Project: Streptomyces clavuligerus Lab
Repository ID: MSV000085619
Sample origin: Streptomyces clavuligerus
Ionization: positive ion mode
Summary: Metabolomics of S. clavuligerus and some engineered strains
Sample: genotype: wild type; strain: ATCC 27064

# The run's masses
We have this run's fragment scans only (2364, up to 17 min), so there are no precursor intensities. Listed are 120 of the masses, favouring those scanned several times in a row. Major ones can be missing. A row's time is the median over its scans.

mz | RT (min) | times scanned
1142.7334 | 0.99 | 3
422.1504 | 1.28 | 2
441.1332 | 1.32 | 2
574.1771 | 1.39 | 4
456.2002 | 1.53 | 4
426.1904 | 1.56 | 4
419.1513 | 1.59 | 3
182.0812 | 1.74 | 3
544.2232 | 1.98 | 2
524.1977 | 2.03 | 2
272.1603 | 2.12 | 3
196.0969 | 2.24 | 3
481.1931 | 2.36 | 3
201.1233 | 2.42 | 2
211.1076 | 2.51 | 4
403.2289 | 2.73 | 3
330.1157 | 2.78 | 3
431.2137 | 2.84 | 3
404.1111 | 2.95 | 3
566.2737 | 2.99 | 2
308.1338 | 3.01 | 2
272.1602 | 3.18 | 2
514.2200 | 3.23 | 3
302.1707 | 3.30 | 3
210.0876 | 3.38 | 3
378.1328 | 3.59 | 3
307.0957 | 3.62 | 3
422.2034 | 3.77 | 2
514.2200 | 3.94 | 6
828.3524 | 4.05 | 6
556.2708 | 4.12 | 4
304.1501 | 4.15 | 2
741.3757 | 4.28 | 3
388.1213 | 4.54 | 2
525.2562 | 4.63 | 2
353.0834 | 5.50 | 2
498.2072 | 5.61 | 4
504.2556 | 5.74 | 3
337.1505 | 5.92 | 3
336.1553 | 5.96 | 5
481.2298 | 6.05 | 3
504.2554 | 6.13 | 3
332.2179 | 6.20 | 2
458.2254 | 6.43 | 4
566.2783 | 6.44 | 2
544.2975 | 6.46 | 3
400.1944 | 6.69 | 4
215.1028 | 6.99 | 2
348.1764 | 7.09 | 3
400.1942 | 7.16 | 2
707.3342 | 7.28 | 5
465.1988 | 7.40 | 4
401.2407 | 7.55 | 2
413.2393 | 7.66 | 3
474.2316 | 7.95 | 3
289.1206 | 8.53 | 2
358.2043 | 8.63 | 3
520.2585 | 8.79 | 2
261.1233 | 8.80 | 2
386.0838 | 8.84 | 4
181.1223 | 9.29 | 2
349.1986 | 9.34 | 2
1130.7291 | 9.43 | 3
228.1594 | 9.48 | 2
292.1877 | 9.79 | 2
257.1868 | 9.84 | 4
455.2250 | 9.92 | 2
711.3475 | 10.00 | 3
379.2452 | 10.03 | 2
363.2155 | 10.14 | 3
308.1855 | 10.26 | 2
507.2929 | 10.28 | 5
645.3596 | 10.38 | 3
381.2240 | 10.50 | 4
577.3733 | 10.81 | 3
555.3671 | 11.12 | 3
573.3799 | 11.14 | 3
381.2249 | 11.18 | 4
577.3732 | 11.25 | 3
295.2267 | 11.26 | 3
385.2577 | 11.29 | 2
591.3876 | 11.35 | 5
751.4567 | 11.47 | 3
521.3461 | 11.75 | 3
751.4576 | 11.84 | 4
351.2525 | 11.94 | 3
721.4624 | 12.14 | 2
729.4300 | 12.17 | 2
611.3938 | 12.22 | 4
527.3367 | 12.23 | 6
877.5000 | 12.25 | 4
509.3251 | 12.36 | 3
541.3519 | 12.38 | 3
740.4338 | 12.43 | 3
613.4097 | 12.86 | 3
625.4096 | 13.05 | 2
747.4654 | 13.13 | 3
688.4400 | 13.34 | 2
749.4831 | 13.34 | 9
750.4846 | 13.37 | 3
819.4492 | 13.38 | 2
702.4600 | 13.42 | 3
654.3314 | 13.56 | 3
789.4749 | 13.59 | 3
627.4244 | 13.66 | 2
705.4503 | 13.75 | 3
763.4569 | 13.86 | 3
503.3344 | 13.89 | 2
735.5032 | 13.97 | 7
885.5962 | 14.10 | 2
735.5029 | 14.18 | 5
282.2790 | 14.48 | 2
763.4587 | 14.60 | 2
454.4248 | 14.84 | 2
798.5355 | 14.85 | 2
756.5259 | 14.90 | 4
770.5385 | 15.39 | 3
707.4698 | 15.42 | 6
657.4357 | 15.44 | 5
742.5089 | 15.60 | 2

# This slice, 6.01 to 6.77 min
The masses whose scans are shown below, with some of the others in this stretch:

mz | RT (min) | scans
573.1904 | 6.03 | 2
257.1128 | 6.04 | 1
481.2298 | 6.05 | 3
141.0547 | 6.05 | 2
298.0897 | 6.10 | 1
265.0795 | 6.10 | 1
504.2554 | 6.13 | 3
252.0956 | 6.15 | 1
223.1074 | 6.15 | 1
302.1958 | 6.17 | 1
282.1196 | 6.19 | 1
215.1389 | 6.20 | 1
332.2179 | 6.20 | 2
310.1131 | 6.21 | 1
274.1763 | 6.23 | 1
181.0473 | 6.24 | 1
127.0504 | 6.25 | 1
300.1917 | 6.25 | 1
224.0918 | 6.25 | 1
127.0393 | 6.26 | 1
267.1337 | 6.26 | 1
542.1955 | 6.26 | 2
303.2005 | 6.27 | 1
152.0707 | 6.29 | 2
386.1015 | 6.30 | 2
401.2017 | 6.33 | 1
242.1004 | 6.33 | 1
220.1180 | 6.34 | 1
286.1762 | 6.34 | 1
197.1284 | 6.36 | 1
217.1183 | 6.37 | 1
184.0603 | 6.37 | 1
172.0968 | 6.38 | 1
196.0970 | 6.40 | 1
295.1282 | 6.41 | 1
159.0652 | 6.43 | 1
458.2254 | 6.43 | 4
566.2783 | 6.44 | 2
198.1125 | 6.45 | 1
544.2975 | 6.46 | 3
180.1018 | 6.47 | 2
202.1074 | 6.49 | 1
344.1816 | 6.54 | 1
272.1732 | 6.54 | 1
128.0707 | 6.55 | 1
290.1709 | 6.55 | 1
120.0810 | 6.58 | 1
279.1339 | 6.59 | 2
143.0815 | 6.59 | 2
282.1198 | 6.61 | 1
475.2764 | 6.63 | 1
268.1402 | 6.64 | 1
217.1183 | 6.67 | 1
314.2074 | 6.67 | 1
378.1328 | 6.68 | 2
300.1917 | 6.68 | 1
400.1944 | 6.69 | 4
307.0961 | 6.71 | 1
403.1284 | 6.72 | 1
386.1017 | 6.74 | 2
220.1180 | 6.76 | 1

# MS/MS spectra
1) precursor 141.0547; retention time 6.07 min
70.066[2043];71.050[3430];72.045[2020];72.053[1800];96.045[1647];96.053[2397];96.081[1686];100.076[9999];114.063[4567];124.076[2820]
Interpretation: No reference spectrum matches. No confident formula. Fragments with one fitting formula: 96.045 C5H6NO+.

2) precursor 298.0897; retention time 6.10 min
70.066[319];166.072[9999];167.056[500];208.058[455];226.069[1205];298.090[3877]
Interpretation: Composition C11H17NNaO7+; not identified further. This ion alone may not settle the call.

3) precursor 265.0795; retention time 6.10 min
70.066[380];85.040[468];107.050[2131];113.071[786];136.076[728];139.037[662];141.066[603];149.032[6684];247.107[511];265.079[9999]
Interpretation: Likely Thymidine, Cc1cn(C2CC(O)C(CO)O2)c(=O)[nH]c1=O (C10H14N2O5, [M+Na]+). Confidence 0.70. Likely class: Pyrimidine nucleosides.
Annotated peaks: 70.066 C4H8N+ (C6H6NNaO5 lost); 85.040 C3H5N2O+ (C7H9NaO4 lost); 107.050 C7H7O+ (C3H7N2NaO4 lost); 113.071 C5H9N2O+ (C5H5NaO4 lost); 136.076 C8H10NO+ (C2H4NNaO4 lost); 139.037 C5H8NaO3+ (C5H6N2O2 lost); 141.066 C6H9N2O2+ (C4H5NaO3 lost); 149.032 C5H6N2NaO2+ (C5H8O3 lost); 265.079 C10H14N2NaO5+ (precursor)
Candidates for C10H14N2O5 [M+Na]+, with the chance of each: Thymidine, Cc1cn(C2CC(O)C(CO)O2)c(=O)[nH]c1=O: 0.70; Cc1cn(C2OCC(O)C2CO)c(=O)nc1O: 0.04; none of these: 0.26

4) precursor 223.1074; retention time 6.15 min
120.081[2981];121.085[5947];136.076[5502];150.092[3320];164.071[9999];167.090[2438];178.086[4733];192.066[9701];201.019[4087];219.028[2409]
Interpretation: Ion C11H15N2O3+, likely [M+H]+ of C11H14N2O3; structure open. Confidence 0.85.
Annotated peaks: 120.081 C8H10N+ (C3H5NO3 lost); 136.076 C8H10NO+ (C3H5NO2 lost); 150.092 C9H12NO+ (C2H3NO2 lost); 164.071 C9H10NO2+ (C2H5NO lost); 178.086 C10H12NO2+ (CH3NO lost); 192.066 C10H10NO3+ (CH5N lost)
Candidates for C11H14N2O3 [M+H]+, with the chance of each: Glycyl-phenylalanine, NCC(=O)NC(Cc1ccccc1)C(=O)O: 0.14; none of these: 0.86

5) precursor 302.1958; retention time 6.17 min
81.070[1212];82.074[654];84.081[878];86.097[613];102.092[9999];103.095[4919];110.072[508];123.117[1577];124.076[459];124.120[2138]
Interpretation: Tentatively CC1(C)CC(OC(=O)CCC(=O)O)CC(C)(C)N1CCO (C15H27NO5, [M+H]+). Confidence 0.62.
Annotated peaks: 81.070 C6H9+; 84.081 C5H10N+; 86.097 C5H12N+; 102.092 C5H12NO+; 123.117 C9H15+ (C6H13NO5 lost); 124.076 C7H10NO+ (C8H18O4 lost)
Candidates for C15H27NO5 [M+H]+, with the chance of each: CC1(C)CC(OC(=O)CCC(=O)O)CC(C)(C)N1CCO: 0.62; CC1(C)CC(O)CC(C)(C)N1CCOC(=O)CCC(=O)O: 0.05; CCON1C(C)(C)CC(OC(=O)CCC(=O)O)CC1(C)C: 0.04; CC(O)N1C(C)(C)CC(OC(=O)CCC(=O)O)CC1(C)C: 0.03; none of these: 0.26

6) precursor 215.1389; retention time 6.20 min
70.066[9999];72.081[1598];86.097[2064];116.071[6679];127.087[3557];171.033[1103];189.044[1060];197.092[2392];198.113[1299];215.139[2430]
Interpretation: Ion C10H19N2O3+, likely [M+H]+ of C10H18N2O3; structure open. Confidence 0.89. Likely class: Carboxylic acids and derivatives.
Annotated peaks: 70.066 C4H8N+ (C6H11NO3 lost); 72.081 C4H10N+ (C6H9NO3 lost); 86.097 C5H12N+ (C5H7NO3 lost); 116.071 C5H10NO2+ (C5H9NO lost); 127.087 C6H11N2O+ (C4H8O2 lost); 198.113 C10H16NO3+ (NH3 lost); 215.139 C10H19N2O3+ (precursor)

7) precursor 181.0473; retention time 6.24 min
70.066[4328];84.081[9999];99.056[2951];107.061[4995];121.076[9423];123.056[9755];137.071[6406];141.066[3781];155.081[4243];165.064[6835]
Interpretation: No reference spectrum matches. No confident formula. Fragments with one fitting formula: 123.056 C6H7N2O+, 107.061 C6H7N2+, 99.056 C4H7N2O+.

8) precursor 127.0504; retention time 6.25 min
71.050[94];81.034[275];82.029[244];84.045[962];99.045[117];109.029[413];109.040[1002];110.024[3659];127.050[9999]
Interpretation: Likely Thymine, Cc1cnc(O)nc1O (C5H6N2O2, [M+H]+). Confidence 0.88. Likely class: Diazines.
Annotated peaks: 82.029 C4H4NO+ (CH3NO lost); 84.045 C4H6NO+ (HNCO lost); 109.040 C5H5N2O+ (H2O lost); 110.024 C5H4NO2+ (NH3 lost); 127.050 C5H7N2O2+ (precursor)
Candidates for C5H6N2O2 [M+H]+, with the chance of each: Thymine, Cc1cnc(O)nc1O: 0.88; none of these: 0.12

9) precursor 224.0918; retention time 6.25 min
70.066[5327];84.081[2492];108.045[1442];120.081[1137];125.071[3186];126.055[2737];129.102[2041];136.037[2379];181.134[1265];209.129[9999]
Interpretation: Best ion formula, uncertain: C11H14NO4+. Much of the strong signal is not assigned to this ion.

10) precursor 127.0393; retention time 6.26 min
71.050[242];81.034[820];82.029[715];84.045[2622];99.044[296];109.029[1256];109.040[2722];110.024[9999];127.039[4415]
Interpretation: Composition C6H7O3+; not identified further.

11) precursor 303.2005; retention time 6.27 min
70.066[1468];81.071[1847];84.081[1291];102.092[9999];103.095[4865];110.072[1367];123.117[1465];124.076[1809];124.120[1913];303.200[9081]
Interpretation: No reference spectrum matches. No confident formula. Fragments with one fitting formula: 123.117 C9H15+, 102.092 C5H12NO+.

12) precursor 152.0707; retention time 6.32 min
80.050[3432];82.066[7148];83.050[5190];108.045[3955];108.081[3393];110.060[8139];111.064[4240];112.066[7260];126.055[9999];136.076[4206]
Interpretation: Composition C8H10NO2+; not identified further. Confidence 0.99.
Annotated peaks: 80.050 C5H6N+ (C3H4O2 lost); 82.066 C5H8N+ (C3H2O2 lost); 83.050 C5H7O+ (C3H3NO lost); 108.045 C6H6NO+ (C2H4O lost); 108.081 C7H10N+ (CO2 lost); 110.060 C6H8NO+ (C2H2O lost); 126.055 C6H8NO2+ (C2H2 lost)

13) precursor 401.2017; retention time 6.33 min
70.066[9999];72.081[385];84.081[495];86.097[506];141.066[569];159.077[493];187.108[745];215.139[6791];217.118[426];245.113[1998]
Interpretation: Ion C17H29N4O7+, likely [M+H]+ of C17H28N4O7; structure open. Confidence 0.96. Likely class: Polypeptides.
Annotated peaks: 70.066 C4H8N+; 84.081 C5H10N+; 86.097 C5H12N+; 141.066 C6H9N2O2+; 159.077 C6H11N2O3+; 187.108 C8H15N2O3+; 215.139 C10H19N2O3+ (C7H10N2O4 lost); 217.118 C9H17N2O4+ (C8H12N2O3 lost); 245.113 C10H17N2O5+ (C7H12N2O2 lost)
Candidates for C17H28N4O7 [M+H]+, with the chance of each: CC(C)C(NC(=O)C1CCCN1C(=O)C(CCC(=O)O)NC(=O)CN)C(=O)O (in silico): 0.13; none of these: 0.87

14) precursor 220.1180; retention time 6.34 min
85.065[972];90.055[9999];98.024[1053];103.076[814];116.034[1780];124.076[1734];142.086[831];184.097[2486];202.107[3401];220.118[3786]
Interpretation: pantothenic acid, C9H17NO5, [M+H]+, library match (level 2). SMILES CC(C)(CO)C(O)C(=O)NCCC(=O)O. (Organic oxygen compounds / Organooxygen compounds).
Annotated peaks: 85.065 C5H9O+ (C4H9NO4 lost); 90.055 C3H8NO2+ (C6H10O3 lost); 98.024 C4H4NO2+; 103.076 C5H11O2+ (*C(O)C(C)(C)CO); 116.034 C4H6NO3+ (*C(=O)NCCC(=O)O); 124.076 C7H10NO+; 142.086 C7H12NO2+ (C2H6O3 lost); 184.097 C9H14NO3+ (2 H2O lost); 202.107 C9H16NO4+ (H2O lost); 220.118 C9H18NO5+ (precursor)

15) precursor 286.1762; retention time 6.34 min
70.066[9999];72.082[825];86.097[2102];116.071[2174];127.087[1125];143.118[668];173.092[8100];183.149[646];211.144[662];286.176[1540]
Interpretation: Tentatively Ile-Pro-Gly, CCC(C)C(N)C(=O)N1CCCC1C(=O)NCC(=O)O or a related isomer (C13H23N3O4, [M+H]+). Confidence 0.50. Likely class: Carboxylic acids and derivatives.
Annotated peaks: 70.066 C4H8N+; 72.082 C4H10N+; 86.097 C5H12N+; 116.071 C5H10NO2+ (C8H14N2O2 lost); 127.087 C6H11N2O+ (C7H13NO3 lost); 143.118 C7H15N2O+ (C6H9NO3 lost); 173.092 C7H13N2O3+ (C6H11NO lost); 183.149 C10H19N2O+ (C3H5NO3 lost); 211.144 C11H19N2O2+ (C2H5NO2 lost); 286.176 C13H24N3O4+ (precursor)

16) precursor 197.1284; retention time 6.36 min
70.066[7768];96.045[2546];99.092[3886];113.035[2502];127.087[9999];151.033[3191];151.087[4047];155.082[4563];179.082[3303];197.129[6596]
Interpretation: Composition C10H17N2O2+; not identified further. Confidence 0.98.
Annotated peaks: 70.066 C4H8N+ (C6H9NO2 lost); 96.045 C5H6NO+ (C5H11NO lost); 99.092 C5H11N2+ (C5H6O2 lost); 113.035 C4H5N2O2+ (C6H12 lost); 127.087 C6H11N2O+ (C4H6O lost); 151.087 C8H11N2O+ (C2H6O lost); 155.082 C7H11N2O2+ (C3H6 lost); 197.129 C10H17N2O2+ (precursor)
Candidates for C10H16N2O2 [M+H]+, with the chance of each: C=CCC1NC(=O)C(C(C)C)NC1=O (in silico): 0.13; none of these: 0.87

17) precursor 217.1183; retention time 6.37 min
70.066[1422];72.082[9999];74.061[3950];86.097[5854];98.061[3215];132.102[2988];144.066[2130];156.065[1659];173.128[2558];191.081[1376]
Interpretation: Ion C9H17N2O4+, likely [M+H]+ of C9H16N2O4; structure open. Confidence 0.92. Likely class: Carboxylic acids and derivatives.
Annotated peaks: 70.066 C4H8N+ (C5H9NO4 lost); 72.082 C4H10N+ (C5H7NO4 lost); 74.061 C3H8NO+ (C6H9NO3 lost); 86.097 C5H12N+ (C4H5NO4 lost); 98.061 C5H8NO+ (C4H9NO3 lost); 132.102 C6H14NO2+ (C3H3NO2 lost); 144.066 C6H10NO3+ (C3H7NO lost); 156.065 C7H10NO3+ (C2H7NO lost); 173.128 C8H17N2O2+ (CO2 lost)

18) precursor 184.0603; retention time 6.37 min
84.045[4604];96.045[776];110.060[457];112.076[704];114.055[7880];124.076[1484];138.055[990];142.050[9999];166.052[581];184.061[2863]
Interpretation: Composition C8H10NO4+; not identified further. Confidence 1.00. Likely class: Carboxylic acids and derivatives.
Annotated peaks: 84.045 C4H6NO+ (C4H4O3 lost); 96.045 C5H6NO+ (C3H4O3 lost); 110.060 C6H8NO+ (C2H2O3 lost); 112.076 C6H10NO+ (C2O3 lost); 114.055 C5H8NO2+ (C3H2O2 lost); 138.055 C7H8NO2+ (CH2O2 lost); 142.050 C6H8NO3+ (C2H2O lost); 184.061 C8H10NO4+ (precursor)
Candidates, with the chance of each: 1-(2-carboxyethyl)-5-oxopyrrolidine-2-carboxylic acid, O=C(O)CCN1C(=O)CCC1C(=O)O as [M+H-H2O]+: 0.51; 2-(1-carboxyethylamino)pentanedioic acid, CC(NC(CCC(=O)O)C(=O)O)C(=O)O as [M+H-2H2O]+: 0.04; none of these: 0.45

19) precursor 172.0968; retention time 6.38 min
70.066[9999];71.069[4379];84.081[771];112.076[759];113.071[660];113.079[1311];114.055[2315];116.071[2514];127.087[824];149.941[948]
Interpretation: Ion C8H14NO3+, likely [M+H]+ of C8H13NO3; structure open. Confidence 0.80.
Annotated peaks: 70.066 C4H8N+ (C4H6O3 lost); 84.081 C5H10N+ (C3H4O3 lost); 112.076 C6H10NO+ (C2H4O2 lost); 114.055 C5H8NO2+ (C3H6O lost); 116.071 C5H10NO2+ (C3H4O lost)

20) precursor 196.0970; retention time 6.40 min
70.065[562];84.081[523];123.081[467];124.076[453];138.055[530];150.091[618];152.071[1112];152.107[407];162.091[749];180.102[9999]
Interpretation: Composition C10H14NO3+; not identified further.

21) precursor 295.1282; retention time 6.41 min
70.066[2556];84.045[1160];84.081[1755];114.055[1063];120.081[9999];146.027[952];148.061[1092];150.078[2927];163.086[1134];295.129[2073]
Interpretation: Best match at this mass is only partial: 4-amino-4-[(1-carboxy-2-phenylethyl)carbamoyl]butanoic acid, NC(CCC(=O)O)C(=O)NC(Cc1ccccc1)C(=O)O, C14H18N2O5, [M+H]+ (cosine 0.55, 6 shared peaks). Tentative formulas, best first: C14H19N2O5+, score 0.20. Precursor loses C5H8O4 to 163.086. Fragments with one fitting formula: 150.078 C6H8N5+, 148.061 C5H10NO4+, 120.081 C8H10N+, 114.055 C5H8NO2+, 84.081 C5H10N+, 84.045 C4H6NO+.

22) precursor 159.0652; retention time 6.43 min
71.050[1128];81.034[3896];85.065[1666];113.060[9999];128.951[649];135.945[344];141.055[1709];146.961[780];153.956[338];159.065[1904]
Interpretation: Ion C7H11O4+, likely [M+H]+ of C7H10O4; structure open. Confidence 0.97.
Annotated peaks: 71.050 C4H7O+ (C3H4O3 lost); 81.034 C5H5O+ (C2H6O3 lost); 85.065 C5H9O+ (C2H2O3 lost); 113.060 C6H9O2+ (CH2O2 lost); 141.055 C7H9O3+ (H2O lost); 159.065 C7H11O4+ (precursor)
Candidates for C7H10O4 [M+H]+, with the chance of each: 3-hydroxy-4-methoxy-2-methyl-2,3-dihydropyran-6-one, COC1=CC(=O)OC(C)C1O: 0.22; COC1=CC(=O)C(O)CC1O (in silico): 0.05; none of these: 0.73

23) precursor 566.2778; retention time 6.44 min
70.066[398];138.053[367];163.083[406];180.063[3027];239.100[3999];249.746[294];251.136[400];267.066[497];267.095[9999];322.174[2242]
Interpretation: Ion C24H41N5NaO9+, likely [M+Na]+ of C24H41N5O9; structure open. This ion alone may not settle the call. Confidence 0.87.
Annotated peaks: 180.063 C7H11NNaO3+; 239.100 C9H16N2NaO4+; 251.136 C8H19N4O5+; 267.095 C10H16N2NaO5+; 322.174 C14H25N3NaO4+

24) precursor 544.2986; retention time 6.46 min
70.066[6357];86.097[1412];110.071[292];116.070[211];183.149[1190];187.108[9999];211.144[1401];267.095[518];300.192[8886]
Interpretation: Comes out with scan 23, and the two masses fit one molecule, C24H41N5O9, as [M+Na]+ there and [M+H]+ here. So this ion is probably C24H42N5O9+.
Annotated peaks: 70.066 C4H8N+; 86.097 C5H12N+; 183.149 C10H19N2O+; 187.108 C8H15N2O3+; 211.144 C11H19N2O2+; 300.192 C14H26N3O4+

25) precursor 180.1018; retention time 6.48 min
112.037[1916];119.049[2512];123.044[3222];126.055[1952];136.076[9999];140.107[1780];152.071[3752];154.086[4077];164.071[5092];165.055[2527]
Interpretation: Composition C10H14NO2+; not identified further. Confidence 0.94.
Annotated peaks: 119.049 C8H7O+ (C2H7NO lost); 123.044 C7H7O2+ (C3H7N lost); 126.055 C6H8NO2+ (C4H6 lost); 136.076 C8H10NO+ (C2H4O lost); 152.071 C8H10NO2+ (C2H4 lost); 154.086 C8H12NO2+ (C2H2 lost); 164.071 C9H10NO2+ (CH4 lost)

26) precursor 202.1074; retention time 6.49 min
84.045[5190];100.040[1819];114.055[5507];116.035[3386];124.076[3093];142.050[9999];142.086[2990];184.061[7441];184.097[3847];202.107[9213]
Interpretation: Composition C9H16NO4+; not identified further. Confidence 1.00.
Annotated peaks: 84.045 C4H6NO+ (C5H10O3 lost); 100.040 C4H6NO2+ (C5H10O2 lost); 114.055 C5H8NO2+ (C4H8O2 lost); 116.035 C4H6NO3+ (C5H10O lost); 124.076 C7H10NO+ (C2H6O3 lost); 142.050 C6H8NO3+ (C3H8O lost); 142.086 C7H12NO2+ (C2H4O2 lost); 184.097 C9H14NO3+ (H2O lost); 202.107 C9H16NO4+ (precursor)
Candidates for C9H17NO5 [M+H-H2O]+, with the chance of each: pantothenic acid, CC(C)(CO)C(O)C(=O)NCCC(=O)O: 0.22; none of these: 0.78

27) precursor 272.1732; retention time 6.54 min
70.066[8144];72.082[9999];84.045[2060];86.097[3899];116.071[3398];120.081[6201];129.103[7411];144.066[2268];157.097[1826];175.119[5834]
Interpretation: Best ion formula, uncertain: C11H22N5O3+. Confidence 0.74.
Annotated peaks: 70.066 C4H8N+; 72.082 C4H10N+; 84.045 C4H6NO+ (C7H16N4O2 lost); 86.097 C5H12N+ (C6H10N4O3 lost); 116.071 C5H10NO2+ (C6H12N4O lost); 120.081 C8H10N+ (C3H12N4O3 lost); 129.103 C6H13N2O+ (C5H9N3O2 lost); 144.066 C6H10NO3+ (C5H12N4 lost); 157.097 C7H13N2O2+ (C4H9N3O lost); 175.119 C6H15N4O2+ (C5H7NO lost)

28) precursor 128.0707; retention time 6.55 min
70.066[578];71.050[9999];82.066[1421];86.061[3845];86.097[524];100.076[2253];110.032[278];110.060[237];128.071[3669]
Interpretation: Composition C6H10NO2+; not identified further. Confidence 0.99.
Annotated peaks: 70.066 C4H8N+ (C2H2O2 lost); 71.050 C4H7O+ (C2H3NO lost); 82.066 C5H8N+ (CH2O2 lost); 86.061 C4H8NO+ (C2H2O lost); 100.076 C5H10NO+ (CO lost); 128.071 C6H10NO2+ (precursor)

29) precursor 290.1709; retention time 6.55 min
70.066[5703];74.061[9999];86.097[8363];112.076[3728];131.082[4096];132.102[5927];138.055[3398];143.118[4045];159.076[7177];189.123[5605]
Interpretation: Ion C12H24N3O5+, likely [M+H]+ of C12H23N3O5; structure open. Confidence 0.96. Likely class: Carboxylic acids and derivatives.
Annotated peaks: 70.066 C4H8N+; 74.061 C3H8NO+; 86.097 C5H12N+; 112.076 C6H10NO+ (C6H14N2O4 lost); 131.082 C5H11N2O2+ (C7H13NO3 lost); 132.102 C6H14NO2+ (C6H10N2O3 lost); 138.055 C7H8NO2+; 143.118 C7H15N2O+ (C5H9NO4 lost); 159.076 C6H11N2O3+ (C6H13NO2 lost); 189.123 C8H17N2O3+ (C4H7NO2 lost)
Candidates for C12H23N3O5 [M+H]+, with the chance of each: Thr-Gly-Leu, CC(C)CC(NC(=O)CNC(=O)C(N)C(C)O)C(=O)O: 0.29; Thr-Gly-Ile, CCC(C)C(NC(=O)CNC(=O)C(N)C(C)O)C(=O)O: 0.13; none of these: 0.58

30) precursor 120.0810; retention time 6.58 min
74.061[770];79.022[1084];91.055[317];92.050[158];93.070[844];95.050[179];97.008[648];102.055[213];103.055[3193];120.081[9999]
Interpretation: Composition C8H10N+; not identified further. Confidence 1.00.
Annotated peaks: 91.055 C7H7+ (CH3N lost); 92.050 C6H6N+ (C2H4 lost); 93.070 C7H9+ (HCN lost); 103.055 C8H7+ (NH3 lost); 120.081 C8H10N+ (precursor)

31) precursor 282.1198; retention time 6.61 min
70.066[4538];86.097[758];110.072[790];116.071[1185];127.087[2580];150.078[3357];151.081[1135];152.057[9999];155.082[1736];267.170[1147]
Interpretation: Ion C11H16N5O4+, likely [M+H]+ of C11H15N5O4; structure open. Confidence 0.86.
Annotated peaks: 70.066 C4H8N+; 86.097 C5H12N+ (C6H4N4O4 lost); 110.072 C5H8N3+ (C6H8N2O4 lost); 116.071 C5H10NO2+ (C6H6N4O2 lost); 127.087 C6H11N2O+ (C5H5N3O3 lost); 150.078 C6H8N5+ (C5H8O4 lost); 152.057 C5H6N5O+ (C6H10O3 lost); 155.082 C7H11N2O2+ (C4H5N3O2 lost)
Candidates for C11H15N5O4 [M+H]+, with the chance of each: 1-Methyladenosine, Cn1cnc2c(ncn2C2OC(CO)C(O)C2O)c1=N: 0.27; 8-Methyladenosine, Cc1nc2c(N)ncnc2n1C1OC(CO)C(O)C1O: 0.06; N6-Methyladenosine, CNc1ncnc2c1ncn2C1OC(CO)C(O)C1O: 0.04; none of these: 0.63

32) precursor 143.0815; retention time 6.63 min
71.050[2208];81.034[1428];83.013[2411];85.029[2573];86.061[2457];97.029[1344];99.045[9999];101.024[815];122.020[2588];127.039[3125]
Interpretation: Composition C6H11N2O2+; not identified further. Confidence 0.97.
Annotated peaks: 71.050 C4H7O+ (C2H4N2O lost); 81.034 C5H5O+ (CH6N2O lost); 83.013 C4H3O2+ (C2H8N2 lost); 85.029 C4H5O2+ (C2H6N2 lost); 86.061 C4H8NO+ (C2H3NO lost); 97.029 C5H5O2+ (CH6N2 lost); 99.045 C5H7O2+ (CH4N2 lost)

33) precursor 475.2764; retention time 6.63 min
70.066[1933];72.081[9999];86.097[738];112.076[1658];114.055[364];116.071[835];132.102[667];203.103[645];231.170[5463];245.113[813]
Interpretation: Best ion formula, uncertain: C21H39N4O8+. Confidence 0.53.
Annotated peaks: 70.066 C4H8N+; 72.081 C4H10N+; 86.097 C5H12N+; 112.076 C6H10NO+; 116.071 C5H10NO2+; 132.102 C6H14NO2+; 203.103 C8H15N2O4+; 231.170 C11H23N2O3+; 245.113 C10H17N2O5+

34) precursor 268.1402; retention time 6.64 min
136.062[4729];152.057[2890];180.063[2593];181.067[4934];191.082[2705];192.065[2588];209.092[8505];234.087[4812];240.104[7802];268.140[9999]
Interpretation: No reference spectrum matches. No confident formula. Fragments with one fitting formula: 136.062 C5H6N5+.

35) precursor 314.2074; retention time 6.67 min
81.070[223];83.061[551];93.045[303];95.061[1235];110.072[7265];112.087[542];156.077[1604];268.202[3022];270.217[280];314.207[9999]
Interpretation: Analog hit: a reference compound | CCCCCC(CC)NC(Cc1cnc[nH]1)C(=O)O | [M+H]+ | delta +46.0055 | +CH2O2. Ion C15H28N3O4+, neutral C15H27N3O4.
Annotated peaks: 83.061 C4H7N2+; 93.045 C5H5N2+; 95.061 C5H7N2+; 110.072 C5H8N3+; 112.087 C5H10N3+; 156.077 C6H10N3O2+ (C9H18O2 lost); 268.202 C14H26N3O2+ (CH2O2 lost); 270.217 C14H28N3O2+ (CO2 lost); 314.207 C15H28N3O4+ (precursor)

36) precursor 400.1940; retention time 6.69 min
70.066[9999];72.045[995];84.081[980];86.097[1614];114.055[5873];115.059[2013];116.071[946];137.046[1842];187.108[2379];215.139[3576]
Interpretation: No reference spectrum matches. No confident formula. Fragments with one fitting formula: 137.046 C5H5N4O+, 116.071 C5H10NO2+, 114.055 C5H8NO2+.

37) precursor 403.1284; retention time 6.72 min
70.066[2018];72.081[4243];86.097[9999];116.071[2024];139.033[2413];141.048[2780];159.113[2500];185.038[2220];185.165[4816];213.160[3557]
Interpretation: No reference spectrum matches. No confident formula. Fragments with one fitting formula: 159.113 C7H15N2O2+, 116.071 C5H10NO2+, 86.097 C5H12N+.

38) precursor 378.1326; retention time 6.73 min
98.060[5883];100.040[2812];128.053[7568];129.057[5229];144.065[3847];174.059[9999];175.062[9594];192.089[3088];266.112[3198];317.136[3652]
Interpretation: Best ion formula, uncertain: C14H24N3O7S+. Confidence 0.51.
Annotated peaks: 98.060 C5H8NO+; 100.040 C4H6NO2+; 128.053 C6H10NS+; 129.057 C9H7N+•; 144.065 C6H10NO3+; 174.059 C7H12NO2S+; 192.089 C10H12N2O2+•

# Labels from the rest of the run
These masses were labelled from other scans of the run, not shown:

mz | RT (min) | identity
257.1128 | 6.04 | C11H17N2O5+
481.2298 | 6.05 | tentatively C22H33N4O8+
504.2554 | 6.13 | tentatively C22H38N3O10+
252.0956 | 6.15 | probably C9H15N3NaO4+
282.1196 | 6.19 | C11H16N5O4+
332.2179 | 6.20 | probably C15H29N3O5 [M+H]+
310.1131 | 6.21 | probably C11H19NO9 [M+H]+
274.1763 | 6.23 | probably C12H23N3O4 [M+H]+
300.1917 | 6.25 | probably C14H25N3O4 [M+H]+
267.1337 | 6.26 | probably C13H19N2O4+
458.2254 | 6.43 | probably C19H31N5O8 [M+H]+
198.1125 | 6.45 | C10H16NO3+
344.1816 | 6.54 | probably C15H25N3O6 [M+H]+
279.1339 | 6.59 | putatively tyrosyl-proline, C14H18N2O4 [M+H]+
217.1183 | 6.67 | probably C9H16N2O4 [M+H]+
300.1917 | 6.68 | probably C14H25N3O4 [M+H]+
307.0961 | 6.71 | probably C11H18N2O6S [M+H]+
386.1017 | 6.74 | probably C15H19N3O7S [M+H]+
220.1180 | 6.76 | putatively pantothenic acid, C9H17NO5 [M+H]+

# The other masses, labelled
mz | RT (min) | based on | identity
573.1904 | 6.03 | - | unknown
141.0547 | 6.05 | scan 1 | unknown
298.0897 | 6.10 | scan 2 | probably C11H17NNaO7+
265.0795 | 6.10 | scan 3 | likely Thymidine, C10H14N2O5 [M+Na]+
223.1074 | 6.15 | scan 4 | probably C11H14N2O3 [M+H]+
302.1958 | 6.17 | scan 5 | tentatively CC1(C)CC(OC(=O)CCC(=O)O)CC(C)(C)N1CCO, C15H27NO5 [M+H]+, usually a lab contaminant
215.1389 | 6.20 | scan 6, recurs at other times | probably C10H18N2O3 [M+H]+ (perhaps background, or a peak's tail)
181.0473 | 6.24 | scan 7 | unknown
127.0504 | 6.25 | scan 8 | likely Thymine, C5H6N2O2 [M+H]+
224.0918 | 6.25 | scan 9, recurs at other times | tentatively C11H14NO4+ (the spectrum may be mixed) (perhaps background, or a peak's tail)
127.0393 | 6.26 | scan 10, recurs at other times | probably C6H7O3+ (perhaps background, or a peak's tail)
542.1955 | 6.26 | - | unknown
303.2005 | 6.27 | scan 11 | unknown
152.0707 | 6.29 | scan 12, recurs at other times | C8H10NO2+ (perhaps background, or a peak's tail)
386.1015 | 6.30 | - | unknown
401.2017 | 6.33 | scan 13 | probably C17H28N4O7 [M+H]+
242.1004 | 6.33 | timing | probably [M+Na]+ of the molecule that gives 220.1180 (putatively pantothenic acid)
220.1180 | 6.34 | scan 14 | putatively pantothenic acid, C9H17NO5 [M+H]+
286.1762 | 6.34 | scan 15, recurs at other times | tentatively Ile-Pro-Gly or an isomer, C13H23N3O4 [M+H]+ (perhaps background, or a peak's tail)
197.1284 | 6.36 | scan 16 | C10H17N2O2+
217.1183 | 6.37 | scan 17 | probably C9H16N2O4 [M+H]+
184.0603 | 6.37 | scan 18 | C8H10NO4+
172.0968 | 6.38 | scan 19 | probably C8H13NO3 [M+H]+
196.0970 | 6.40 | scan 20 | probably C10H14NO3+
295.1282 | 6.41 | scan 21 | unknown
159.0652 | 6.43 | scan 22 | probably C7H10O4 [M+H]+
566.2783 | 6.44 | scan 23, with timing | probably [M+Na]+ of the molecule that gives 544.2975 (C24H41N5O9)
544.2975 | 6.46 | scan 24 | probably C24H41N5O9 [M+H]+
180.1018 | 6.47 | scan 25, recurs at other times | C10H14NO2+ (perhaps background, or a peak's tail)
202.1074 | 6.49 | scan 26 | C9H16NO4+
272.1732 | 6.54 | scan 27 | tentatively C11H22N5O3+
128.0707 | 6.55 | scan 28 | C6H10NO2+
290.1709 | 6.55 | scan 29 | probably C12H23N3O5 [M+H]+
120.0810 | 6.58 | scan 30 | C8H10N+
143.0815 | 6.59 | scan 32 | C6H11N2O2+
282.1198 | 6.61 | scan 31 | probably C11H15N5O4 [M+H]+
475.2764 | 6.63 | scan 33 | tentatively C21H39N4O8+
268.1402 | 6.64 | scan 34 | unknown
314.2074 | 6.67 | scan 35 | probably C15H27N3O4 [M+H]+
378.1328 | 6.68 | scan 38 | tentatively C14H24N3O7S+
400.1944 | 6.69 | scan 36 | unknown
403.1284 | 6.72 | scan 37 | unknown

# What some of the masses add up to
- At 6.34 min, 2 masses probably come from one molecule, putatively pantothenic acid (C9H17NO5): 220.1180 [M+H]+ and 242.1004 [M+Na]+.
- At 6.46 min, 2 masses probably come from one molecule, C24H41N5O9: 544.2975 [M+H]+ and 566.2783 [M+Na]+.